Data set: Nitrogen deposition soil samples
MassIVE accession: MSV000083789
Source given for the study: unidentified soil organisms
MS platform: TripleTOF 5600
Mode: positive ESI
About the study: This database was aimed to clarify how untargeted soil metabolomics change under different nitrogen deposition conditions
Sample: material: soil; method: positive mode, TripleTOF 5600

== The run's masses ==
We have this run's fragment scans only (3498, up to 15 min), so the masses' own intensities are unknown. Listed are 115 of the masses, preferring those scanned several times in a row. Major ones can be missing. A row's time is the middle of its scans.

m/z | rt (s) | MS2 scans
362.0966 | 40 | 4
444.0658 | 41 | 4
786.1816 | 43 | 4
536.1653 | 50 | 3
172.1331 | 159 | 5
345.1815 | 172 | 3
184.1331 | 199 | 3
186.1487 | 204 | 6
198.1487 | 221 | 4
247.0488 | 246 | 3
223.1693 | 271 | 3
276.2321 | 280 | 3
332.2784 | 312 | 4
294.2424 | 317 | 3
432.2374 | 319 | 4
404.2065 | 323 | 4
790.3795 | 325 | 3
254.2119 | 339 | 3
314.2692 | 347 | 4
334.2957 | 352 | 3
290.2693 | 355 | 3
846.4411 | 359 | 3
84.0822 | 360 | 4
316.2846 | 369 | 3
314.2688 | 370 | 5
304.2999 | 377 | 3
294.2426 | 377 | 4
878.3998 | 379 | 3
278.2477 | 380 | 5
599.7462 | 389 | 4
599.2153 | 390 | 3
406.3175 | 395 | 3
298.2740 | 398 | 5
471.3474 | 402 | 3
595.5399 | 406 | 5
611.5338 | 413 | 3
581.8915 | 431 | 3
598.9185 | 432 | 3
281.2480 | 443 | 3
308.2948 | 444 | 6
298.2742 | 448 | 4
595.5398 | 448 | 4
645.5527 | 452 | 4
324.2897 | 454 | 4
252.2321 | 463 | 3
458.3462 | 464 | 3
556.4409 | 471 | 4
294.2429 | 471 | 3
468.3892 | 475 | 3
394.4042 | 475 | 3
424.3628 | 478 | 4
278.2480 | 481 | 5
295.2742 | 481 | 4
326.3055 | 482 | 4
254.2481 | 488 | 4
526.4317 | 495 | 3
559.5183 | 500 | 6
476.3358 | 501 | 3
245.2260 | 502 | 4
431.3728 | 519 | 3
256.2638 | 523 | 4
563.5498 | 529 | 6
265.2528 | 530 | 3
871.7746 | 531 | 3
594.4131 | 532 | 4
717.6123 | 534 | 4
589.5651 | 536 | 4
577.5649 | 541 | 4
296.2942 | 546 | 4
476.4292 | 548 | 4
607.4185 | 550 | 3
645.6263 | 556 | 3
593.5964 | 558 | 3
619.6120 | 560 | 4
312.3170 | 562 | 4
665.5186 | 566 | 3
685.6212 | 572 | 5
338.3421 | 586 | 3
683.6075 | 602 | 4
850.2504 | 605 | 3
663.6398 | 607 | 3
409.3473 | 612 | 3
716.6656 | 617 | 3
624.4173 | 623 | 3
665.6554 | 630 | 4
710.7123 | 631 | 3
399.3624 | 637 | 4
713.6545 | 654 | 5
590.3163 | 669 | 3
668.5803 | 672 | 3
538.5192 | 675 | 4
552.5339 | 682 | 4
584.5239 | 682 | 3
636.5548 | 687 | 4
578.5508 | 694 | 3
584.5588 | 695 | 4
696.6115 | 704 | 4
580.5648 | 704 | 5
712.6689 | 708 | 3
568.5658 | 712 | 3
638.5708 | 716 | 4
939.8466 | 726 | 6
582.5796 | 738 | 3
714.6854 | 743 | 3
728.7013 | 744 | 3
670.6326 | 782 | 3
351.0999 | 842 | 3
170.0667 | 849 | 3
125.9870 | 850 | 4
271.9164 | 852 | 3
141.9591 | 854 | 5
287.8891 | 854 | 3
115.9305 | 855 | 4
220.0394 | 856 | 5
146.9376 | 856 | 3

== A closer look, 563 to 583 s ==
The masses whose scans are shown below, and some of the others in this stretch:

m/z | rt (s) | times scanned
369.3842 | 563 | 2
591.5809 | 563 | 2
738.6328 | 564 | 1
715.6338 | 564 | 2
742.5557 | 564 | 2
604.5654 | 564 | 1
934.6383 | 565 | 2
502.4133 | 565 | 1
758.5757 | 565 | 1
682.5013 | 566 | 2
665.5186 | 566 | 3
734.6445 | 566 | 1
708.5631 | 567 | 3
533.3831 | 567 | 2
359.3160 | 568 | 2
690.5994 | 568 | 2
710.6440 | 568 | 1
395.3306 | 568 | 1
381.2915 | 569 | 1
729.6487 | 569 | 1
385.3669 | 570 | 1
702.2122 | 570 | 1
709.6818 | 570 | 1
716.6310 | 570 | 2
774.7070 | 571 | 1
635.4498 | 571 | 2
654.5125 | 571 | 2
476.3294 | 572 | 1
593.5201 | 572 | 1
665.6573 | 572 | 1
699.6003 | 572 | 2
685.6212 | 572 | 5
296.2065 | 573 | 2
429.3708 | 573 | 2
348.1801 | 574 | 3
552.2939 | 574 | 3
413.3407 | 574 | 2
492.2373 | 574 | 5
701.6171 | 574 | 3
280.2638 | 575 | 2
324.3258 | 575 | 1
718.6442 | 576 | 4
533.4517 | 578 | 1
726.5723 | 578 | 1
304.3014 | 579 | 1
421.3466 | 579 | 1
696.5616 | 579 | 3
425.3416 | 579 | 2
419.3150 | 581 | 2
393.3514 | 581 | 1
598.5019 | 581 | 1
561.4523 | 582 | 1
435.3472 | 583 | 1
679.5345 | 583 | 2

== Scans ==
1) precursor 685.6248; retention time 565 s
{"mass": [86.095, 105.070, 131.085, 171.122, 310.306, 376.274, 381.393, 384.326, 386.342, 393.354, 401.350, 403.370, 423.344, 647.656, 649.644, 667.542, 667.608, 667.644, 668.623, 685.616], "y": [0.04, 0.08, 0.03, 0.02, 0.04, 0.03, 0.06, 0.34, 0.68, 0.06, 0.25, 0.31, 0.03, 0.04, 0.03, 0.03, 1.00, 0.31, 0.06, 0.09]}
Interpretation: Likely formula C44H80N2O3 ([M+H]+, ion C44H81N2O3+). Likely class: Fatty Acyls.
Chance of each structure for C44H80N2O3 [M+H]+: CCCCCCCCCCCCCCCCCC(=O)NCc1cccc(CNC(=O)CCCCCCCCCCC(O)CCCCCC)c1: 23%; CCCCCCCCCCCCCCCCCC(=O)NCc1cccc(CNC(=O)CCCCCCCCCCCCCCCCCO)c1 (in silico): 3%; not listed: 74%
Annotated peaks: 105.070 = C8H9+; 384.326 = C26H42NO+; 386.342 = C26H44NO+; 401.350 = C26H45N2O+; 403.370 = C26H47N2O+; 667.608 = C44H79N2O2+; 685.616 = C44H81N2O3+ precursor

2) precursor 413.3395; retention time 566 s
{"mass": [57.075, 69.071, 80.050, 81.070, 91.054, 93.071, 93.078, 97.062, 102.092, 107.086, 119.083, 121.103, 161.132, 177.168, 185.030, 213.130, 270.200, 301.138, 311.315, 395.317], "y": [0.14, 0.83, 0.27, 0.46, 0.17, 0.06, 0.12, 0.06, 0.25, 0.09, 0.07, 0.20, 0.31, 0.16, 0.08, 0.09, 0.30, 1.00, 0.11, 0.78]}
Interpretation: Ion formula C28H45O2+; adduct and structure open. This scan alone may not settle the call.

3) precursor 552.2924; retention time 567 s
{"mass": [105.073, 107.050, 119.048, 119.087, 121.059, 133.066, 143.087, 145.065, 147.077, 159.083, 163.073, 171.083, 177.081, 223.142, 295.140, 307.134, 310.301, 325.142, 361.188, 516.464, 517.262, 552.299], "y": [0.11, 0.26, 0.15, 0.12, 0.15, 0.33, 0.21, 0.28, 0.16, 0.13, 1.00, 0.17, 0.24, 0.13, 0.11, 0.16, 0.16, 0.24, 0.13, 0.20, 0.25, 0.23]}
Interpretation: Tentative composition C32H42NO7+. This scan alone may not settle the call.
Annotated peaks: 107.050 = C7H7O+; 119.048 = C8H7O+; 119.087 = C9H11+; 133.066 = C9H9O+; 143.087 = C11H11+; 145.065 = C10H9O+; 307.134 = C20H19O3+; 325.142 = C20H21O4+; 517.262 = C32H37O6+; 552.299 = C32H42NO7+ precursor

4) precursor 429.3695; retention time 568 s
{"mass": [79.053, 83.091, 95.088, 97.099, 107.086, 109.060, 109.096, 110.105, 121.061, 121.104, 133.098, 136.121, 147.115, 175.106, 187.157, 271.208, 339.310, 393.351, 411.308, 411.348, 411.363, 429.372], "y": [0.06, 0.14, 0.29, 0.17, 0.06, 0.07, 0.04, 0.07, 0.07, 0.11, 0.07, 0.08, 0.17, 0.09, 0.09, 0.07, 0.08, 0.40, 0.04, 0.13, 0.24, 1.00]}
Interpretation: Tentative composition C29H49O2+. This scan alone may not settle the call.

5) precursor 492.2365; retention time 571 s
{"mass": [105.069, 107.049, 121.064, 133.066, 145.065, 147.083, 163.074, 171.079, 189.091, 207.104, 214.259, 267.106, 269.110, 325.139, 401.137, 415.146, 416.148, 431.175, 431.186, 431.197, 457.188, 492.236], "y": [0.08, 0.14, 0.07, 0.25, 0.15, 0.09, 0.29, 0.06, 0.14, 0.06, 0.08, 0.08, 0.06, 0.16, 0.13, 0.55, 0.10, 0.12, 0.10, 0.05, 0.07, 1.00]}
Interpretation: Ion formula C29H34NO6+; adduct and structure open. This scan alone may not settle the call.
Annotated peaks: 105.069 = C8H9+; 107.049 = C7H7O+; 121.064 = C8H9O+; 133.066 = C9H9O+; 145.065 = C10H9O+; 163.074 = C10H11O2+; 171.079 = C12H11O+; 189.091 = C12H13O2+; 431.186 = C27H27O5+; 492.236 = C29H34NO6+ precursor

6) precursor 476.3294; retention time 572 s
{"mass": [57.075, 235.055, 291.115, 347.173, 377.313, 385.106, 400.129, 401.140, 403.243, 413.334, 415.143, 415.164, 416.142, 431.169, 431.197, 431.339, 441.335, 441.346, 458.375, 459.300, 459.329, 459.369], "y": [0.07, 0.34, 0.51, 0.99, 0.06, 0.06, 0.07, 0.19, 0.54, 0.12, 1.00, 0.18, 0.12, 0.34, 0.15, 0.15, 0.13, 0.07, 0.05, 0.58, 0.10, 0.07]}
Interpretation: Tentative composition C30H42N3O2+.

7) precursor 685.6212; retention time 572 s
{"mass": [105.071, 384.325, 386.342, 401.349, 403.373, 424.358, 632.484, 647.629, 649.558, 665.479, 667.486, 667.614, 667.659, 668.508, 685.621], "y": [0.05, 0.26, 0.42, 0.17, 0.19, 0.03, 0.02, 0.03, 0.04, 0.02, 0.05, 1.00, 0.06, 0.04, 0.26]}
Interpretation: Likely formula C44H80N2O3 ([M+H]+, ion C44H81N2O3+).
Chance of each structure for C44H80N2O3 [M+H]+: CCCCCCCCCCCCCCCCCC(=O)NCc1cccc(CNC(=O)CCCCCCCCCCC(O)CCCCCC)c1: 23%; CCCCCCCCCCCCCCCCCC(=O)NCc1cccc(CNC(=O)CCCCCCCCCCCCCCCCCO)c1 (in silico): 3%; not listed: 74%
Annotated peaks: 105.071 = C8H9+; 384.325 = C26H42NO+; 386.342 = C26H44NO+; 401.349 = C26H45N2O+; 667.614 = C44H79N2O2+; 685.621 = C44H81N2O3+ precursor

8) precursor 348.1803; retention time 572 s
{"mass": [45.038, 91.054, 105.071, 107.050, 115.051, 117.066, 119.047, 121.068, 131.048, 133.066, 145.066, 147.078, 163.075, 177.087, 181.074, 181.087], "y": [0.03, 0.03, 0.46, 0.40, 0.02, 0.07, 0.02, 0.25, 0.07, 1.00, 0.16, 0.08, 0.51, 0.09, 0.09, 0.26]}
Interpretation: Likely formula C19H22O5 ([M+NH4]+, ion C19H26NO5+).
Chance of each structure for C19H22O5 [M+NH4]+: OCC(O)COc1ccc(Cc2ccc(OCC3CO3)cc2)cc1: 14%; OCC(O)COc1ccccc1Cc1ccccc1OCC1CO1: 6%; OCC(O)COc1ccccc1Cc1ccc(OCC2CO2)cc1: 5%; not listed: 75%
Annotated peaks: 107.050 = C7H7O+; 131.048 = C9H7O+; 133.066 = C9H9O+; 145.066 = C10H9O+; 163.075 = C10H11O2+; 181.087 = C10H13O3+

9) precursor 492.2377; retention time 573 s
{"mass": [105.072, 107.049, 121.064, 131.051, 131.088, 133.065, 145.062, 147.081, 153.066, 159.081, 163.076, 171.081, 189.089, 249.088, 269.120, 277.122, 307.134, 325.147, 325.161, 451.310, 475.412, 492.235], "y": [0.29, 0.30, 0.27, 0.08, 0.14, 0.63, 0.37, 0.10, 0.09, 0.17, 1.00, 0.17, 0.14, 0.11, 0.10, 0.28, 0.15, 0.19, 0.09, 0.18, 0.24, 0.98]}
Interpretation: Likely formula C29H30O6 ([M+NH4]+, ion C29H34NO6+).
Chance of each structure for C29H30O6 [M+NH4]+: c1ccc(OCC2CO2)c(Cc2cccc(Cc3ccccc3OCC3CO3)c2OCC2CO2)c1: 9%; CC(c1ccc(OCC2CO2)cc1)(c1ccc(OCC2CO2)cc1)c1ccc(OCC2CO2)cc1: 6%; c1cc(OCC2CO2)ccc1Cc1ccc(Cc2ccc(OCC3CO3)cc2)c(OCC2CO2)c1: 4%; not listed: 81%
Annotated peaks: 107.049 = C7H7O+; 121.064 = C8H9O+; 133.065 = C9H9O+; 147.081 = C10H11O+; 159.081 = C11H11O+; 163.076 = C10H11O2+; 171.081 = C12H11O+; 277.122 = C19H17O2+; 307.134 = C20H19O3+; 325.161 = C24H21O+; 492.235 = C29H34NO6+ precursor

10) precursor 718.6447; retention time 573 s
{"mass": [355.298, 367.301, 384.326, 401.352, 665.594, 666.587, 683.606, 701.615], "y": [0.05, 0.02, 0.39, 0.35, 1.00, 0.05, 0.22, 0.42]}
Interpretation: Likely formula C44H80N2O4 ([M+NH4]+, ion C44H84N3O4+).
Annotated peaks: 384.326 = C26H42NO+; 401.352 = C26H45N2O+; 665.594 = C44H77N2O2+; 666.587 = C43H76N3O2+; 683.606 = C44H79N2O3+; 701.615 = C44H81N2O4+

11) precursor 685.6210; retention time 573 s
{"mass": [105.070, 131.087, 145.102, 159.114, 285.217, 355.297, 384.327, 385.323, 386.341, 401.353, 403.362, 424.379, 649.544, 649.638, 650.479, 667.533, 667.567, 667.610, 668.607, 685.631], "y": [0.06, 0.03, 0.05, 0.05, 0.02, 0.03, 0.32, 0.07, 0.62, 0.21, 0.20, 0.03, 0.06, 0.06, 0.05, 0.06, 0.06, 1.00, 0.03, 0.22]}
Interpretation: Likely formula C44H80N2O3 ([M+H]+, ion C44H81N2O3+). Likely class: Fatty Acyls.
Chance of each structure for C44H80N2O3 [M+H]+: CCCCCCCCCCCCCCCCCC(=O)NCc1cccc(CNC(=O)CCCCCCCCCCC(O)CCCCCC)c1: 23%; CCCCCCCCCCCCCCCCCC(=O)NCc1cccc(CNC(=O)CCCCCCCCCCCCCCCCCO)c1 (in silico): 3%; not listed: 74%
Annotated peaks: 105.070 = C8H9+; 145.102 = C11H13+; 159.114 = C7H15N2O2+; 384.327 = C26H42NO+; 385.323 = C25H41N2O+; 386.341 = C26H44NO+; 401.353 = C26H45N2O+; 667.610 = C44H79N2O2+; 685.631 = C44H81N2O3+ precursor

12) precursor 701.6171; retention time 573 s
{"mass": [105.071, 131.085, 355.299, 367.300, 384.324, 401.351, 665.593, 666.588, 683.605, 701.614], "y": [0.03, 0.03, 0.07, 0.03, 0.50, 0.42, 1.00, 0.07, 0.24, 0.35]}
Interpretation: [M+H]+ of C44H80N2O4; a weak lead is CCCCCCC(O)CCCCCCCCCCC(=O)NCc1cccc(CNC(=O)CCCCCCCCCCC(O)CCCCCC)c1 or something close to it. Likely class: Fatty Acyls.
Annotated peaks: 355.299 = C25H39O+; 384.324 = C26H42NO+; 401.351 = C26H45N2O+; 665.593 = C44H77N2O2+; 683.605 = C44H79N2O3+; 701.614 = C44H81N2O4+ precursor

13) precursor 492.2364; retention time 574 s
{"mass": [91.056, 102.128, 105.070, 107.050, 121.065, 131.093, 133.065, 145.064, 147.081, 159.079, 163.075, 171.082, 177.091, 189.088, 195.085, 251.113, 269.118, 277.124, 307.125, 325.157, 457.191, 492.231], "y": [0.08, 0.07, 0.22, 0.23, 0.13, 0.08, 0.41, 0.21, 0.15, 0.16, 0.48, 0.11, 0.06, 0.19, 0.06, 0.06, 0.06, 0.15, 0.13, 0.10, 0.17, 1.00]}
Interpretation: By mass alone: 105.070 C8H9+, 102.128 C6H16N+.

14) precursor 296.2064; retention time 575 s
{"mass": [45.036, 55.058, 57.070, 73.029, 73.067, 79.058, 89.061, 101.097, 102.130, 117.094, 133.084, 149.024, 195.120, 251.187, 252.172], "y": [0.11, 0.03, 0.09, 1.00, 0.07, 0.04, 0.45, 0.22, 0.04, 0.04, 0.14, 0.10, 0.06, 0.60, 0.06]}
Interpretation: By mass alone: 101.097 C6H13O+, 73.029 C3H5O2+, 57.070 C4H9+.

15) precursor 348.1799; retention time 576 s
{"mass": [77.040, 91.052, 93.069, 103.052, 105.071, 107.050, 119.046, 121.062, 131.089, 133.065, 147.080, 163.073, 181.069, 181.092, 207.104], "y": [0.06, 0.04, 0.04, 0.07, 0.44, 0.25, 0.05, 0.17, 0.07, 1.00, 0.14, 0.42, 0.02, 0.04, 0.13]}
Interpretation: Likely formula C19H22O5 ([M+NH4]+, ion C19H26NO5+).
Chance of each structure for C19H22O5 [M+NH4]+: OCC(O)COc1ccc(Cc2ccc(OCC3CO3)cc2)cc1: 14%; OCC(O)COc1ccccc1Cc1ccccc1OCC1CO1: 6%; OCC(O)COc1ccccc1Cc1ccc(OCC2CO2)cc1: 5%; not listed: 75%
Annotated peaks: 77.040 = C6H5+; 93.069 = C7H9+; 105.071 = C8H9+; 107.050 = C7H7O+; 133.065 = C9H9O+; 147.080 = C10H11O+

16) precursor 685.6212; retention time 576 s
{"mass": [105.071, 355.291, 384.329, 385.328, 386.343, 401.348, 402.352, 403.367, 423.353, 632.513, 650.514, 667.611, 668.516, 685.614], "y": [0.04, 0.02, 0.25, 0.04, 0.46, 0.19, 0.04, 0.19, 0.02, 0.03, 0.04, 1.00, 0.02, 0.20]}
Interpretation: Likely formula C44H80N2O3 ([M+H]+, ion C44H81N2O3+). Likely class: Fatty Acyls.
Chance of each structure for C44H80N2O3 [M+H]+: CCCCCCCCCCCCCCCCCC(=O)NCc1cccc(CNC(=O)CCCCCCCCCCC(O)CCCCCC)c1: 23%; CCCCCCCCCCCCCCCCCC(=O)NCc1cccc(CNC(=O)CCCCCCCCCCCCCCCCCO)c1 (in silico): 3%; not listed: 74%
Annotated peaks: 105.071 = C8H9+; 384.329 = C26H42NO+; 386.343 = C26H44NO+; 403.367 = C26H47N2O+; 667.611 = C44H79N2O2+

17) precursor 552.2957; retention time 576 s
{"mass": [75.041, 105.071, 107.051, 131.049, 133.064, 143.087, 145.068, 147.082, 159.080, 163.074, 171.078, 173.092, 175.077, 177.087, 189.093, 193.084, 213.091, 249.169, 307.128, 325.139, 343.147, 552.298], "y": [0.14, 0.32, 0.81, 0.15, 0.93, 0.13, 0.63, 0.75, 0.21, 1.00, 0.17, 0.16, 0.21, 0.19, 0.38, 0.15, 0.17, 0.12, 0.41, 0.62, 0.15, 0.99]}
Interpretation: Tentative composition C32H42NO7+.
Annotated peaks: 105.071 = C8H9+; 107.051 = C7H7O+; 131.049 = C9H7O+; 133.064 = C9H9O+; 147.082 = C10H11O+; 159.080 = C11H11O+; 163.074 = C10H11O2+; 193.084 = C11H13O3+; 213.091 = C14H13O2+; 249.169 = C12H25O5+; 552.298 = C32H42NO7+ precursor

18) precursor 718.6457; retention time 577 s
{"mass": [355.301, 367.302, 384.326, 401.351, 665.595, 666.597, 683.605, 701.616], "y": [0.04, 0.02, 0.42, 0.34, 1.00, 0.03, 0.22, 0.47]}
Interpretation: Likely formula C44H80N2O4 ([M+NH4]+, ion C44H84N3O4+).
Annotated peaks: 384.326 = C26H42NO+; 401.351 = C26H45N2O+; 665.595 = C44H77N2O2+; 683.605 = C44H79N2O3+; 701.616 = C44H81N2O4+

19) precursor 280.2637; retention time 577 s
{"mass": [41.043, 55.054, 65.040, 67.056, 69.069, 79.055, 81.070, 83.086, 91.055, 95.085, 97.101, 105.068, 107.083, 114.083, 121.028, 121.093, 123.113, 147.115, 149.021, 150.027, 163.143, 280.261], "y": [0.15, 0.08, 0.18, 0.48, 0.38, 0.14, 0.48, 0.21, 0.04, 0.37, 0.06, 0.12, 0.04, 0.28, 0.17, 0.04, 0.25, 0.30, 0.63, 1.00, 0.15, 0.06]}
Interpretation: Ion formula C18H34NO+; adduct and structure open. This scan alone may not settle the call. Much of the strong signal is not assigned to this ion.

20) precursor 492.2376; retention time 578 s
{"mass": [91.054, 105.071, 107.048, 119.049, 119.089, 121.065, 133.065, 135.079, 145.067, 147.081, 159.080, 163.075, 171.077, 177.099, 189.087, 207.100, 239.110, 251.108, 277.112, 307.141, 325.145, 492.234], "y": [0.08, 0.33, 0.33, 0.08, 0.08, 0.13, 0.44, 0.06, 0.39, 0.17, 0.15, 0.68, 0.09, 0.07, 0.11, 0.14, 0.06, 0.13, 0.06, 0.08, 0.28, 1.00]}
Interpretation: Likely formula C29H30O6 ([M+NH4]+, ion C29H34NO6+).
Chance of each structure for C29H30O6 [M+NH4]+: c1ccc(OCC2CO2)c(Cc2cccc(Cc3ccccc3OCC3CO3)c2OCC2CO2)c1: 9%; CC(c1ccc(OCC2CO2)cc1)(c1ccc(OCC2CO2)cc1)c1ccc(OCC2CO2)cc1: 6%; c1cc(OCC2CO2)ccc1Cc1ccc(Cc2ccc(OCC3CO3)cc2)c(OCC2CO2)c1: 4%; not listed: 81%
Annotated peaks: 91.054 = C7H7+; 105.071 = C8H9+; 107.048 = C7H7O+; 119.049 = C8H7O+; 121.065 = C8H9O+; 133.065 = C9H9O+; 147.081 = C10H11O+; 159.080 = C11H11O+; 163.075 = C10H11O2+; 207.100 = C12H15O3+; 251.108 = C17H15O2+; 325.145 = C20H21O4+; 492.234 = C29H34NO6+ precursor

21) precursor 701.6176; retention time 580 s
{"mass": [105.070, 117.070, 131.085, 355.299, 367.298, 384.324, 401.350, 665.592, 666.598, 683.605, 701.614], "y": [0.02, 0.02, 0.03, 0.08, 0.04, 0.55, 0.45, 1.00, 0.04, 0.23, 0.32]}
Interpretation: [M+H]+ of C44H80N2O4; a weak lead is CCCCCCC(O)CCCCCCCCCCC(=O)NCc1cccc(CNC(=O)CCCCCCCCCCC(O)CCCCCC)c1 or something close to it. Likely class: Fatty Acyls.
Annotated peaks: 355.299 = C25H39O+; 384.324 = C26H42NO+; 401.350 = C26H45N2O+; 665.592 = C44H77N2O2+; 683.605 = C44H79N2O3+; 701.614 = C44H81N2O4+ precursor

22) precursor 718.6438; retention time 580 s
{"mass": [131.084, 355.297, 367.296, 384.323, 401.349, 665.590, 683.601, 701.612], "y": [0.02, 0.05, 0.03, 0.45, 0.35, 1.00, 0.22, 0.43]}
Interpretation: Likely formula C44H80N2O4 ([M+NH4]+, ion C44H84N3O4+).
Annotated peaks: 701.612 = C44H81N2O4+

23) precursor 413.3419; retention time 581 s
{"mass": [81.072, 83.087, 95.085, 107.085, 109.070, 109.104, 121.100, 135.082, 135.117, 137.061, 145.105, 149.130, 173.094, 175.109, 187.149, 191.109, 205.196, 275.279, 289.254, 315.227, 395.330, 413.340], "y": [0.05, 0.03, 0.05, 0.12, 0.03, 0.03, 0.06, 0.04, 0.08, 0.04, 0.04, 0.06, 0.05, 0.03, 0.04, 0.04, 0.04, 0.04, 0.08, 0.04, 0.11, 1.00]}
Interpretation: Ion formula C28H45O2+; adduct and structure open.
Chance of each structure for C28H44O2 [M+H]+: 1alpha-hydroxyvitamin D2, C=C1C(=CC=C2CCCC3(C)C2CCC3C(C)C=CC(C)C(C)C)CC(O)CC1O: 46%; 25-hydroxyvitamin D2, C=C1CCC(O)CC1=CC=C1CCCC2(C)C1CCC2C(C)C=CC(C)C(C)(C)O: 11%; not listed: 43%
Annotated peaks: 95.085 = C7H11+; 107.085 = C8H11+; 121.100 = C9H13+; 135.082 = C9H11O+; 135.117 = C10H15+; 187.149 = C14H19+; 205.196 = C15H25+; 289.254 = C20H33O+; 395.330 = C28H43O+; 413.340 = C28H45O2+ precursor

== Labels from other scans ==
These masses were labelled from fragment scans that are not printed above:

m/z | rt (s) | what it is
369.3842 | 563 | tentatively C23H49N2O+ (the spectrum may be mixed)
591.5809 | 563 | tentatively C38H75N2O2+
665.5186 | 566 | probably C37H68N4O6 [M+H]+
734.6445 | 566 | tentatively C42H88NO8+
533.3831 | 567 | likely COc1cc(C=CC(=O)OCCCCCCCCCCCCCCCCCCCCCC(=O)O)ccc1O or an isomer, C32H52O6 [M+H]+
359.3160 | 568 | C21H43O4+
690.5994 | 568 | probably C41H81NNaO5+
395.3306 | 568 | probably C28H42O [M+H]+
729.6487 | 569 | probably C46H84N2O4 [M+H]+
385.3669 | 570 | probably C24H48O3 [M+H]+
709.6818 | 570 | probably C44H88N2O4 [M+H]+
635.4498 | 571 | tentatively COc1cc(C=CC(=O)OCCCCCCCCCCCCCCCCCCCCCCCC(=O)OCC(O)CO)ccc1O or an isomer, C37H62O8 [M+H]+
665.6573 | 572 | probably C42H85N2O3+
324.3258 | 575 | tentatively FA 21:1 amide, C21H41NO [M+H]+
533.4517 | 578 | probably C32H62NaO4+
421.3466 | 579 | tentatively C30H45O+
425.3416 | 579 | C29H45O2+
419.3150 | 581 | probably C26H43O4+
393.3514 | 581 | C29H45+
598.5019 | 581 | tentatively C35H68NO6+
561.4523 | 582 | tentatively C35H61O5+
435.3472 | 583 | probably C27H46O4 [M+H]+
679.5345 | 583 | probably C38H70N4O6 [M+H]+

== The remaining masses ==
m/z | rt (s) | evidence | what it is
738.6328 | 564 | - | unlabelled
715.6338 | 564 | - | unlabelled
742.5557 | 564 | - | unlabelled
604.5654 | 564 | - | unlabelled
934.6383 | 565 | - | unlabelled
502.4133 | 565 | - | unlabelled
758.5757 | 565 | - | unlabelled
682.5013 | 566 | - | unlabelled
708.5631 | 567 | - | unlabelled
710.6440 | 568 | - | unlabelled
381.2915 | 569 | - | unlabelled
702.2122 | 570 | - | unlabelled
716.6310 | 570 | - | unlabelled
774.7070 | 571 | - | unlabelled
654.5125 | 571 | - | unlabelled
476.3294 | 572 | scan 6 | tentatively C30H42N3O2+
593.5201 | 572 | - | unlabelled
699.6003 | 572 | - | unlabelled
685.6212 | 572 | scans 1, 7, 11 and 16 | probably C44H80N2O3 [M+H]+
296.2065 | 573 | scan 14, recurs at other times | unlabelled (perhaps background, or a peak's tail)
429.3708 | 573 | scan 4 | tentatively C29H49O2+
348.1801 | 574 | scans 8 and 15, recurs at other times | probably C19H22O5 [M+NH4]+ (perhaps background, or a peak's tail)
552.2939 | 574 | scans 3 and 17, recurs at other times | tentatively C32H42NO7+ (perhaps background, or a peak's tail)
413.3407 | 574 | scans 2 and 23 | probably C28H45O2+
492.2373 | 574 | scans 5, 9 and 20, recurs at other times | probably C29H30O6 [M+NH4]+ (perhaps background, or a peak's tail)
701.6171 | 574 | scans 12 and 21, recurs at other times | tentatively CCCCCCC(O)CCCCCCCCCCC(=O)NCc1cccc(CNC(=O)CCCCCCCCCCC(O)CCCCCC)c1 or an isomer, C44H80N2O4 [M+H]+, usually a lab contaminant (perhaps background, or a peak's tail)
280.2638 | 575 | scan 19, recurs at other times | probably C18H34NO+ (the spectrum may be mixed) (perhaps background, or a peak's tail)
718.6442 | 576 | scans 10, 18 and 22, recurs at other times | probably C44H80N2O4 [M+NH4]+ (perhaps background, or a peak's tail)
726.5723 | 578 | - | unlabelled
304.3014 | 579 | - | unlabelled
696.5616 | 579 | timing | probably [M+NH4]+ of the molecule that gives 679.5345 (C38H70N4O6)

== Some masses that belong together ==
- At 583 s, 2 masses probably come from one molecule, C38H70N4O6: 679.5345 [M+H]+ and 696.5616 [M+NH4]+.